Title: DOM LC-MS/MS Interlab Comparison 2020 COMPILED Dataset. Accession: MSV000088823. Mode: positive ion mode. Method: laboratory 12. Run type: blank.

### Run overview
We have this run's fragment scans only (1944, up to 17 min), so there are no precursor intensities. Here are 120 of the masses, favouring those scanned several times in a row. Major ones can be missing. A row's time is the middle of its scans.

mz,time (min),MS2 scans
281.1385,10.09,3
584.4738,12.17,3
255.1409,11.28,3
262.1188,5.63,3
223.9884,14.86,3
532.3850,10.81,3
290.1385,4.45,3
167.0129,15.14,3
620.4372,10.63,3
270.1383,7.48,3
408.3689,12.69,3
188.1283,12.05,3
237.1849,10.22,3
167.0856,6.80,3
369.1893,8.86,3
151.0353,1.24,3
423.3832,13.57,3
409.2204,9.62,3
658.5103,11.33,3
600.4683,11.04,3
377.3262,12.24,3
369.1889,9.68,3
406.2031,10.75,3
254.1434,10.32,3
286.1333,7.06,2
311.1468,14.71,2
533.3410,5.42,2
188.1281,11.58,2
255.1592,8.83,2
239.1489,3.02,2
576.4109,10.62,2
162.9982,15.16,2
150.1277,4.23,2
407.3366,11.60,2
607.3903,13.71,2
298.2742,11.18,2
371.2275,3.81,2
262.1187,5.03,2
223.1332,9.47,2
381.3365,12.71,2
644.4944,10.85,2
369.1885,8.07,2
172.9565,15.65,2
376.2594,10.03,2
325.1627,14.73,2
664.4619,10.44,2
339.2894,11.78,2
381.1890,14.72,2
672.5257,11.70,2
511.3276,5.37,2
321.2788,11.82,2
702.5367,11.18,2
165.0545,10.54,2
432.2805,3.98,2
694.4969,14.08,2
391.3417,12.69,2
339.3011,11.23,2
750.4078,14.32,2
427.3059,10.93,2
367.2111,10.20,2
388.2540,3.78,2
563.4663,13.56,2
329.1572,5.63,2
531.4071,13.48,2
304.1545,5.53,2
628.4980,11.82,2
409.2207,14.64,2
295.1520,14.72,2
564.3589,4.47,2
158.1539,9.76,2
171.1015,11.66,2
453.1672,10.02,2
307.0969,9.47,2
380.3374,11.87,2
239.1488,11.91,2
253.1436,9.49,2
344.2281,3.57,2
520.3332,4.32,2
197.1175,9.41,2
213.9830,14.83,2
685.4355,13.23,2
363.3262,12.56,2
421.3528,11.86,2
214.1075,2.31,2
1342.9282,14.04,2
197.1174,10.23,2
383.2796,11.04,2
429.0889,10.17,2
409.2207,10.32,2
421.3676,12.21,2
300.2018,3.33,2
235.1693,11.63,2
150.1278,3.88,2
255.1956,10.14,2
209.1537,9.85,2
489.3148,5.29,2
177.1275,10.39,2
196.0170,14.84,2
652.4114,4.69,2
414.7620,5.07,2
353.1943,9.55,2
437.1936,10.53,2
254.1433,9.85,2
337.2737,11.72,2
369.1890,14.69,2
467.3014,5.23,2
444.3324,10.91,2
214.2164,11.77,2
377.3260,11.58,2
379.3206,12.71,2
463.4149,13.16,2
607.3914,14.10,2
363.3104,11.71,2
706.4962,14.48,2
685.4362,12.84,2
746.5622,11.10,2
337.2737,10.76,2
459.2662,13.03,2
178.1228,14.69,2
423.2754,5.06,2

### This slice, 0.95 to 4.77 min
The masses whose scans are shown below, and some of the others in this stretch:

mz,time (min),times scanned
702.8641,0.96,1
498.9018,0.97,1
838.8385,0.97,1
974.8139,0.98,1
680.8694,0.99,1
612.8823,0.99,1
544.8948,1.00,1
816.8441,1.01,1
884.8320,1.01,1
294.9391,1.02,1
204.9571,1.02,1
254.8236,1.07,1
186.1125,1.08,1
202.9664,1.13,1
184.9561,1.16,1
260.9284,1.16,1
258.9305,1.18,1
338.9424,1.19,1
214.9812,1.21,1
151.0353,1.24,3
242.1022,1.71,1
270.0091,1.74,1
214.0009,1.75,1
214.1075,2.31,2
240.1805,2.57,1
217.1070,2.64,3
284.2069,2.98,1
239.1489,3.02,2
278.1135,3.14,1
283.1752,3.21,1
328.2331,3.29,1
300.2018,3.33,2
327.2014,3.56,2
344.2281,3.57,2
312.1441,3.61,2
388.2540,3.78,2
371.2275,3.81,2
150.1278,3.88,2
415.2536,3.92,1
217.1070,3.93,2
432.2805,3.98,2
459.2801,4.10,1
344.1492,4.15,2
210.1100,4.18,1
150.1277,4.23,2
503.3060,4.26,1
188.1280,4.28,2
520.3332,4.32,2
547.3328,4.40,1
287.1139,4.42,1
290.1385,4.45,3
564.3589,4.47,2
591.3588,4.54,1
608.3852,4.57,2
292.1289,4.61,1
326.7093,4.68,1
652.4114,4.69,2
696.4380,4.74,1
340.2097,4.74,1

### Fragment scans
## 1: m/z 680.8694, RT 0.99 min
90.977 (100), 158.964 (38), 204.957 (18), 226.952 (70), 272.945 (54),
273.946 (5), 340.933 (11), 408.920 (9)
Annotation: Reads as inorganic or metal-containing ion.

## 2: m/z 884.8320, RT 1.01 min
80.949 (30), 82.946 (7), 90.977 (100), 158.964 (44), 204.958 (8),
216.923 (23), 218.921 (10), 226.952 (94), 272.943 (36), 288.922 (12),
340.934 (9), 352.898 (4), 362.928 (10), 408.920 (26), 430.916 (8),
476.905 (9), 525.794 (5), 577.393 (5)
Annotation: Likely salt cluster ion: C12H23O24S2PNa7K2+.

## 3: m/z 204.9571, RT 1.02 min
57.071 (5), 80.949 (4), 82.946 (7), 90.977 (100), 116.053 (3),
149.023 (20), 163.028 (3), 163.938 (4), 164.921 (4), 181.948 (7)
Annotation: Reads as inorganic or metal-containing ion.

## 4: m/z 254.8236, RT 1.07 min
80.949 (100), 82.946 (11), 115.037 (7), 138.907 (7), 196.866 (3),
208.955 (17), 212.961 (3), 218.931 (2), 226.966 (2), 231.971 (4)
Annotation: Reads as inorganic or metal-containing ion.

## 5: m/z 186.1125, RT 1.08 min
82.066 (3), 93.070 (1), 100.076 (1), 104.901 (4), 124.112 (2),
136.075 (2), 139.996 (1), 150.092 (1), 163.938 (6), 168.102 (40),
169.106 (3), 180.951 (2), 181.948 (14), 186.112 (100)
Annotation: [M+H]+ of C9H15NO3; a weak lead is Ecgonine, CN1C2CCC1C(C(=O)O)C(O)C2 or something close to it. Likely class: Tropane alkaloids.
Peak formulas, by exact mass:
82.066 = C5H8N+
136.075 = C8H10NO+
168.102 = C9H14NO2+ (H2O lost)
186.112 = C9H16NO3+ (precursor)
Chance of each structure for C9H15NO3 [M+H]+:
Ecgonine, CN1C2CCC1C(C(=O)O)C(O)C2: 0.43
5-hydroxy-1-azabicyclo[4.2.1]nonane-6-carboxylic acid, O=C(O)C12CCN(CCCC1O)C2: 0.05
C[N+]12CC=C(C[O-])C1(O)C(O)CC2: 0.04
other: 0.48

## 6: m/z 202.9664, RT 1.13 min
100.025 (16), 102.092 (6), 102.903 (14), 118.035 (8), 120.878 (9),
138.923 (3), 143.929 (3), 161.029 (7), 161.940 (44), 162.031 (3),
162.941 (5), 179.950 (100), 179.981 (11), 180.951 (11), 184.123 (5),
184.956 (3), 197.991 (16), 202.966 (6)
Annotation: Reads as inorganic or metal-containing ion.

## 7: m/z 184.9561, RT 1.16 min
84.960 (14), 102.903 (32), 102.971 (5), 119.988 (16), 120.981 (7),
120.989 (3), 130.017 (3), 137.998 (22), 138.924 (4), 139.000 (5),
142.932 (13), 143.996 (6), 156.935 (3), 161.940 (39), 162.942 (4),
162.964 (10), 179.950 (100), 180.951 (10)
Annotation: Reads as inorganic or metal-containing ion.

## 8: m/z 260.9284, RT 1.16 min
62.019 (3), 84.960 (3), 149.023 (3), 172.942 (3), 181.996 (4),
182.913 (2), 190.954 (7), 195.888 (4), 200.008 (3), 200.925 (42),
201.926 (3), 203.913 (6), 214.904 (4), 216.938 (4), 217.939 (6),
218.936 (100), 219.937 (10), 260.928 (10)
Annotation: Reads as inorganic or metal-containing ion.

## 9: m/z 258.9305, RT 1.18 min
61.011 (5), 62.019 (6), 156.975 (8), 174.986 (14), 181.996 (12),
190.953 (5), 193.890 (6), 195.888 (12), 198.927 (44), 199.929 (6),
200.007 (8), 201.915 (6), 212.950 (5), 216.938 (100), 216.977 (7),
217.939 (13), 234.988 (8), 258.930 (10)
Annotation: Reads as inorganic or metal-containing ion.

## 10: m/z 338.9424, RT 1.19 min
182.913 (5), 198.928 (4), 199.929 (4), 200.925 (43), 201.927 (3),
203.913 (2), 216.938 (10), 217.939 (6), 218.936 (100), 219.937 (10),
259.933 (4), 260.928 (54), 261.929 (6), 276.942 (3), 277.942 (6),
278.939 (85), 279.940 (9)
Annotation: Reads as inorganic or metal-containing ion.

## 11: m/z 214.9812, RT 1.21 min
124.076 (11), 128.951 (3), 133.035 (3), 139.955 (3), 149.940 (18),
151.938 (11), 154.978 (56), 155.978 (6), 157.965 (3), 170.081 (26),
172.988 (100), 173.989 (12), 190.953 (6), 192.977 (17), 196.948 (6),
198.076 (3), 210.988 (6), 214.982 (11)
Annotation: Reads as inorganic or metal-containing ion.

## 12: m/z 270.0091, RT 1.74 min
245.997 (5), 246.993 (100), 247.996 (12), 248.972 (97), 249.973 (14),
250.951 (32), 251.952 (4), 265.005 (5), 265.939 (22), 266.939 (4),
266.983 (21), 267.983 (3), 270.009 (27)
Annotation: Reads as inorganic or metal-containing ion.

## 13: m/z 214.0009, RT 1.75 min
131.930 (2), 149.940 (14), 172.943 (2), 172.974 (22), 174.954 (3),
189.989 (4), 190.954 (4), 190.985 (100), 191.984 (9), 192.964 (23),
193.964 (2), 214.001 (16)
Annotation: Reads as inorganic or metal-containing ion.

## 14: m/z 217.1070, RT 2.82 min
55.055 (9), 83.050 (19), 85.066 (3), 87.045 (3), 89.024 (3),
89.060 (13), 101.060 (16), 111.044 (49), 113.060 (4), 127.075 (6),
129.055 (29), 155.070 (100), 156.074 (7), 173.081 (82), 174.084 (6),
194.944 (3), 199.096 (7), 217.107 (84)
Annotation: [M+H]+ of C10H16O5; a weak lead is Lactone G (AA-DEG), O=C1CCCCC(=O)OCCOCCO1 or something close to it.
Peak formulas, by exact mass:
55.055 = C4H7+
83.050 = C5H7O+
89.060 = C4H9O2+
101.060 = C5H9O2+
111.044 = C6H7O2+
127.075 = C7H11O2+ (C3H6O3 lost)
129.055 = C6H9O3+ (C4H8O2 lost)
155.070 = C8H11O3+ (C2H6O2 lost)
173.081 = C8H13O4+ (C2H4O lost)
199.096 = C10H15O4+ (H2O lost)
217.107 = C10H17O5+ (precursor)
Chance of each structure for C10H16O5 [M+H]+:
Lactone G (AA-DEG), O=C1CCCCC(=O)OCCOCCO1: 0.42
other: 0.58

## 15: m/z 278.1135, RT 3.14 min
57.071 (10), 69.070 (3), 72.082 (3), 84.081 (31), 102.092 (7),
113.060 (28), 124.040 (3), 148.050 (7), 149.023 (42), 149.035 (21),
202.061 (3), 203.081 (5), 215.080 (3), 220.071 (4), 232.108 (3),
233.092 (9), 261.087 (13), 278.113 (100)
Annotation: Likely formula C13H15N3O4 ([M+H]+, ion C13H16N3O4+).
Peak formulas, by exact mass:
57.071 = C4H9+
69.070 = C5H9+
72.082 = C4H10N+
84.081 = C5H10N+
102.092 = C5H12NO+
113.060 = C6H9O2+
124.040 = C6H6NO2+
148.050 = C7H6N3O+
149.023 = C8H5O3+
149.035 = C7H5N2O2+
202.061 = C10H8N3O2+ (C3H8O2 lost)
203.081 = C11H11N2O2+ (C2H5NO2 lost)
220.071 = C10H10N3O3+ (C3H6O lost)
232.108 = C12H14N3O2+ (CH2O2 lost)
233.092 = C12H13N2O3+ (CH3NO lost)
261.087 = C13H13N2O4+ (NH3 lost)
278.113 = C13H16N3O4+ (precursor)

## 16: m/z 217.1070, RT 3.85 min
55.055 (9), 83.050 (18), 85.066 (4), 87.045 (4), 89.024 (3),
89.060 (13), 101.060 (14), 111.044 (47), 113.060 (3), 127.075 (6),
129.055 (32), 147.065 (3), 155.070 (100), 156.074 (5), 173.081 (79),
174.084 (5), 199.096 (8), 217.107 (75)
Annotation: [M+H]+ of C10H16O5; a weak lead is Lactone G (AA-DEG), O=C1CCCCC(=O)OCCOCCO1 or something close to it.
Peak formulas, by exact mass:
55.055 = C4H7+
83.050 = C5H7O+
85.066 = C5H9O+
89.060 = C4H9O2+
101.060 = C5H9O2+
111.044 = C6H7O2+
127.075 = C7H11O2+ (C3H6O3 lost)
129.055 = C6H9O3+ (C4H8O2 lost)
155.070 = C8H11O3+ (C2H6O2 lost)
173.081 = C8H13O4+ (C2H4O lost)
199.096 = C10H15O4+ (H2O lost)
217.107 = C10H17O5+ (precursor)
Chance of each structure for C10H16O5 [M+H]+:
Lactone G (AA-DEG), O=C1CCCCC(=O)OCCOCCO1: 0.42
other: 0.58

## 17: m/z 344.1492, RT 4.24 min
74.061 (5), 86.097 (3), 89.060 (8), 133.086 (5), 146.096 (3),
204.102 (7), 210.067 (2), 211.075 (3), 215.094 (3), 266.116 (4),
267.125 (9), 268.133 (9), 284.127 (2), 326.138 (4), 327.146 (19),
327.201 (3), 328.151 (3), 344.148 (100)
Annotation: The ion is C19H22NO5+. Likely class: Morphinans.
Peak formulas, by exact mass:
74.061 = C3H8NO+
86.097 = C5H12N+
146.096 = C10H12N+
204.102 = C12H14NO2+
211.075 = C14H11O2+
267.125 = C14H19O5+ (C5H3N lost)
268.133 = C17H18NO2+ (C2H4O3 lost)
326.138 = C19H20NO4+ (H2O lost)
344.148 = C19H22NO5+ (precursor)

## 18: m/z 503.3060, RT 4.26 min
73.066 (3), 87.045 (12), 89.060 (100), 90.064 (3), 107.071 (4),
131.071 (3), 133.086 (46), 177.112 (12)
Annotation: undecaethylene glycol, C22H46O12, [M+H]+, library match (level 2). SMILES O(CCOCCOCCOCCOCCO)CCOCCOCCOCCOCCOCCO. Belongs to Organic oxygen compounds / Organooxygen compounds.
Peak formulas, by exact mass:
87.045 = C4H7O2+
89.060 = C4H9O2+ (*CCOCCO)
107.071 = C4H11O3+ (*OCCOCCO)
131.071 = C6H11O3+
133.086 = C6H13O3+ (*CCOCCOCCO)
177.112 = C8H17O4+ (*CCOCCOCCOCCO)

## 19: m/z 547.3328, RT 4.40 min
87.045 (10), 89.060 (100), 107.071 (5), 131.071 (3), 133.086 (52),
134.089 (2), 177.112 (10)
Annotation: [M+H]+ of C24H50O13, probably dodecaethylene glycol, OCCOCCOCCOCCOCCOCCOCCOCCOCCOCCOCCOCCO. Likely class: Organooxygen compounds.
Peak formulas, by exact mass:
87.045 = C4H7O2+
89.060 = C4H9O2+ (*CCOCCO)
107.071 = C4H11O3+ (*OCCOCCO)
133.086 = C6H13O3+ (*CCOCCOCCO)
177.112 = C8H17O4+ (*CCOCCOCCOCCO)
Chance of each structure for C24H50O13 [M+H]+:
dodecaethylene glycol, OCCOCCOCCOCCOCCOCCOCCOCCOCCOCCOCCOCCO: 0.84
other: 0.16

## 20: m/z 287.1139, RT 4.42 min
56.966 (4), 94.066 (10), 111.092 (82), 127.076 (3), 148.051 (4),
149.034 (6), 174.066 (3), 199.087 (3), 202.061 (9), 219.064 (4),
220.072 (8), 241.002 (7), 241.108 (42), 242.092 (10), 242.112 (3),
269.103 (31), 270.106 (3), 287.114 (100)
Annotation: Best ion formula, uncertain: C14H15N4O3+.
Peak formulas, by exact mass:
94.066 = C6H8N+
111.092 = C6H11N2+
148.051 = C7H6N3O+
149.034 = C7H5N2O2+
202.061 = C10H8N3O2+ (C4H7NO lost)
220.072 = C10H10N3O3+ (C4H5N lost)
241.108 = C13H13N4O+ (CH2O2 lost)
242.092 = C13H12N3O2+ (CH3NO lost)
269.103 = C14H13N4O2+ (H2O lost)
287.114 = C14H15N4O3+ (precursor)

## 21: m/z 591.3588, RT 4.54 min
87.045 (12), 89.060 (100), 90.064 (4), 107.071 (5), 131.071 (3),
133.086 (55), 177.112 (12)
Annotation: Formula C26H54O14, ion [M+H]+. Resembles HO-PEG13-OH (OCCOCCOCCOCCOCCOCCOCCOCCOCCOCCOCCOCCOCCO) but not peak for peak; possibly an isomer.
Peak formulas, by exact mass:
87.045 = C4H7O2+
89.060 = C4H9O2+
131.071 = C6H11O3+
133.086 = C6H13O3+
177.112 = C8H17O4+

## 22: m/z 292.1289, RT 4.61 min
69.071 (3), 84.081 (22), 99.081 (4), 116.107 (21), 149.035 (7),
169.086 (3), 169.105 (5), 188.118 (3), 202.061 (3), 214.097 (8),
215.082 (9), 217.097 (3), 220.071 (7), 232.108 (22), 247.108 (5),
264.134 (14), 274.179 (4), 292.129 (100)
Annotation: Best ion formula, uncertain: C14H18N3O4+.
Peak formulas, by exact mass:
69.071 = C5H9+
84.081 = C5H10N+
99.081 = C6H11O+
116.107 = C6H14NO+
149.035 = C7H5N2O2+
169.086 = C9H13O3+
188.118 = C11H14N3+
202.061 = C10H8N3O2+ (C4H10O2 lost)
214.097 = C12H12N3O+ (C2H6O3 lost)
215.082 = C12H11N2O2+ (C2H7NO2 lost)
217.097 = C12H13N2O2+ (C2H5NO2 lost)
220.071 = C10H10N3O3+ (C4H8O lost)
232.108 = C12H14N3O2+ (C2H4O2 lost)
247.108 = C13H15N2O3+ (CH3NO lost)
264.134 = C13H18N3O3+ (CO lost)
292.129 = C14H18N3O4+ (precursor)

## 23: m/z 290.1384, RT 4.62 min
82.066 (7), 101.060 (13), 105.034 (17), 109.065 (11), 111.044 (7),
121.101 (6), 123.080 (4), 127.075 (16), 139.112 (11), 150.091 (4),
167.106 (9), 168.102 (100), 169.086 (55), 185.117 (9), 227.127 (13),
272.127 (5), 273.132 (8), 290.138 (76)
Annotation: Tentatively Benzoylecgonine, CN1C2CCC1C(C(=O)O)C(OC(=O)c1ccccc1)C2 (C16H19NO4, [M+H]+). Likely class: Benzene and substituted derivatives.
Peak formulas, by exact mass:
82.066 = C5H8N+
101.060 = C5H9O2+
105.034 = C7H5O+
109.065 = C7H9O+
111.044 = C6H7O2+
127.075 = C7H11O2+
139.112 = C9H15O+
150.091 = C9H12NO+
167.106 = C10H15O2+
168.102 = C9H14NO2+
169.086 = C9H13O3+
185.117 = C10H17O3+
290.138 = C16H20NO4+ (precursor)
Chance of each structure for C16H19NO4 [M+H]+:
Benzoylecgonine, CN1C2CCC1C(C(=O)O)C(OC(=O)c1ccccc1)C2: 0.66
CN1C2CCC1C(C(=O)c1ccccc1)C(O)C2C(=O)O: 0.06
CN1C2CCC1CC(OC(=O)c1ccccc1)(C(=O)O)C2: 0.04
other: 0.24

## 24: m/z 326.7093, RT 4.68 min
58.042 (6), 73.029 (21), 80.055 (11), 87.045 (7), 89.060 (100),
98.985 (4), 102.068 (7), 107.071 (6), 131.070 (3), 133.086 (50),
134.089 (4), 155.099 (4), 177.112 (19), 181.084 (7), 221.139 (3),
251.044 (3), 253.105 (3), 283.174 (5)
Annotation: Low-mass fragments fit 107.071 C4H11O3+, 89.060 C4H9O2+, 87.045 C4H7O2+, 73.029 C3H5O2+. Possible markers: 89.060 (polyethylene glycol unit).

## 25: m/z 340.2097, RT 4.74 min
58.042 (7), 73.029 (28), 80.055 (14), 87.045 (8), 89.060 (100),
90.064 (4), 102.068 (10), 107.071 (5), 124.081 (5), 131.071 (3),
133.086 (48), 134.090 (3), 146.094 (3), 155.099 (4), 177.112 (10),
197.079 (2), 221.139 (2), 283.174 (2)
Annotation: Tentative formulas, best first: C18H30NO5+ 0.12. Low-mass fragments fit 107.071 C4H11O3+, 89.060 C4H9O2+, 87.045 C4H7O2+, 73.029 C3H5O2+. Possible markers: 89.060 (polyethylene glycol unit).

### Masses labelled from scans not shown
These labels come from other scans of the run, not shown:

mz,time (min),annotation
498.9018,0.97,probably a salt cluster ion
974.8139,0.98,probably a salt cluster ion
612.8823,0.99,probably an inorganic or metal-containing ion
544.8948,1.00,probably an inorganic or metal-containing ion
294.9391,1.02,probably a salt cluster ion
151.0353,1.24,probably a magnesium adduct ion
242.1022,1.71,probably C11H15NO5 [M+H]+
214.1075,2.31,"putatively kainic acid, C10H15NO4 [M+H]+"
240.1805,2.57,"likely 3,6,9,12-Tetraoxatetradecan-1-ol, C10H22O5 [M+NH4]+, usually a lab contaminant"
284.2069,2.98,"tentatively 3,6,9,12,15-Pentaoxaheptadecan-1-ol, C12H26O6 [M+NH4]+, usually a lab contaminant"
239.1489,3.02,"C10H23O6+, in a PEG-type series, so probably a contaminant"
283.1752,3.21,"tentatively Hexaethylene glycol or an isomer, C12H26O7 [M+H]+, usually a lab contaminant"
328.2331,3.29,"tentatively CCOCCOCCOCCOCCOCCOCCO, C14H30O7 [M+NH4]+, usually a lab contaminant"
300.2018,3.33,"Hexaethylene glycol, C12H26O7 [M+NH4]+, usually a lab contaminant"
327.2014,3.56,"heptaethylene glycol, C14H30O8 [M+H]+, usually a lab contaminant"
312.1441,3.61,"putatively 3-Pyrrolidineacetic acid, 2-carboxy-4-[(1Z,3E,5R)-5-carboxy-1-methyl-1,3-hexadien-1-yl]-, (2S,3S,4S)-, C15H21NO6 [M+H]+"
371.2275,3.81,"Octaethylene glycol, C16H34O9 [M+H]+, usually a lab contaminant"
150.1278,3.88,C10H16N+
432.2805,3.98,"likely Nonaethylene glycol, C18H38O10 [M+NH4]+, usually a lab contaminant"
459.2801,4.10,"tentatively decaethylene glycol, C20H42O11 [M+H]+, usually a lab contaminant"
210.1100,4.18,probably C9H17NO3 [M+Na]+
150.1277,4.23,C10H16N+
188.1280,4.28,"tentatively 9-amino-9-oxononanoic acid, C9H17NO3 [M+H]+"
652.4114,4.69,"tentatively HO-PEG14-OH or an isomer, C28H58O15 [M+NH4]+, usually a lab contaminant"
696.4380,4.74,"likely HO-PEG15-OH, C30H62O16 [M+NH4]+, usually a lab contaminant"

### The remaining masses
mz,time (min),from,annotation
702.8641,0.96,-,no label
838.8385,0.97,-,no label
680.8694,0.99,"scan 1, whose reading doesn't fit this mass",no label
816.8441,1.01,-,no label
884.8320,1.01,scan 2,probably a salt cluster ion
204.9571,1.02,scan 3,probably an inorganic or metal-containing ion
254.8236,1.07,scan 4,probably an inorganic or metal-containing ion
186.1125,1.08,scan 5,"tentatively Ecgonine or an isomer, C9H15NO3 [M+H]+"
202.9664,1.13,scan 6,probably an inorganic or metal-containing ion
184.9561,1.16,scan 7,probably an inorganic or metal-containing ion
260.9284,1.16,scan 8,probably an inorganic or metal-containing ion
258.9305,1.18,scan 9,probably an inorganic or metal-containing ion
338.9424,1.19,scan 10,probably an inorganic or metal-containing ion
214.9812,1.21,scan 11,probably an inorganic or metal-containing ion
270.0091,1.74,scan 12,probably an inorganic or metal-containing ion
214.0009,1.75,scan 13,probably an inorganic or metal-containing ion
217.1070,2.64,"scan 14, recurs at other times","tentatively Lactone G (AA-DEG) or an isomer, C10H16O5 [M+H]+, usually a lab contaminant (perhaps background, or a peak's tail)"
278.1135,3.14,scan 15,probably C13H15N3O4 [M+H]+
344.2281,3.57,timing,"probably [M+NH4]+ of the molecule that gives 327.2014 (heptaethylene glycol), usually a lab contaminant"
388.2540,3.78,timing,"probably [M+NH4]+ of the molecule that gives 371.2275 (Octaethylene glycol), usually a lab contaminant"
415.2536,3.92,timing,"probably [M+H]+ of the molecule that gives 432.2805 (likely Nonaethylene glycol), usually a lab contaminant"
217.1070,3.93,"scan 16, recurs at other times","tentatively Lactone G (AA-DEG) or an isomer, C10H16O5 [M+H]+, usually a lab contaminant (perhaps background, or a peak's tail)"
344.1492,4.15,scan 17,C19H22NO5+
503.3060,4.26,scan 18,"putatively undecaethylene glycol, C22H46O12 [M+H]+, usually a lab contaminant"
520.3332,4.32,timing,"probably [M+NH4]+ of the molecule that gives 503.3060 (putatively undecaethylene glycol), usually a lab contaminant"
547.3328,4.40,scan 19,"likely dodecaethylene glycol, C24H50O13 [M+H]+, usually a lab contaminant"
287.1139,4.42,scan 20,tentatively C14H15N4O3+
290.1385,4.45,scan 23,"tentatively Benzoylecgonine, C16H19NO4 [M+H]+"
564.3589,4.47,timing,"probably [M+NH4]+ of the molecule that gives 547.3328 (likely dodecaethylene glycol), usually a lab contaminant"
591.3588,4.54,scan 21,"tentatively HO-PEG13-OH or an isomer, C26H54O14 [M+H]+, usually a lab contaminant"
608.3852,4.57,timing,"probably [M+NH4]+ of the molecule that gives 591.3588 (tentatively HO-PEG13-OH or an isomer), usually a lab contaminant"
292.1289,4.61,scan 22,tentatively C14H18N3O4+
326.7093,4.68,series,"likely a PEG-type polymer or detergent, one of a series 44.026 Da apart in neutral mass"
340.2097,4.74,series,"likely a PEG-type polymer or detergent, one of a series 44.026 Da apart in neutral mass"

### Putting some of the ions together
- At 3.56 min, 2 masses probably come from one molecule, heptaethylene glycol (C14H30O8), usually a lab contaminant: 327.2014 [M+H]+ and 344.2281 [M+NH4]+.
- At 3.81 min, 2 masses probably come from one molecule, Octaethylene glycol (C16H34O9), usually a lab contaminant: 371.2275 [M+H]+ and 388.2540 [M+NH4]+.
- At 3.98 min, 2 masses probably come from one molecule, likely Nonaethylene glycol (C18H38O10), usually a lab contaminant: 432.2805 [M+NH4]+ and 415.2536 [M+H]+.
- At 4.26 min, 2 masses probably come from one molecule, putatively undecaethylene glycol (C22H46O12), usually a lab contaminant: 503.3060 [M+H]+ and 520.3332 [M+NH4]+.
- At 4.40 min, 2 masses probably come from one molecule, likely dodecaethylene glycol (C24H50O13), usually a lab contaminant: 547.3328 [M+H]+ and 564.3589 [M+NH4]+.
- At 4.54 min, 2 masses probably come from one molecule, tentatively HO-PEG13-OH or an isomer (C26H54O14), usually a lab contaminant: 591.3588 [M+H]+ and 608.3852 [M+NH4]+.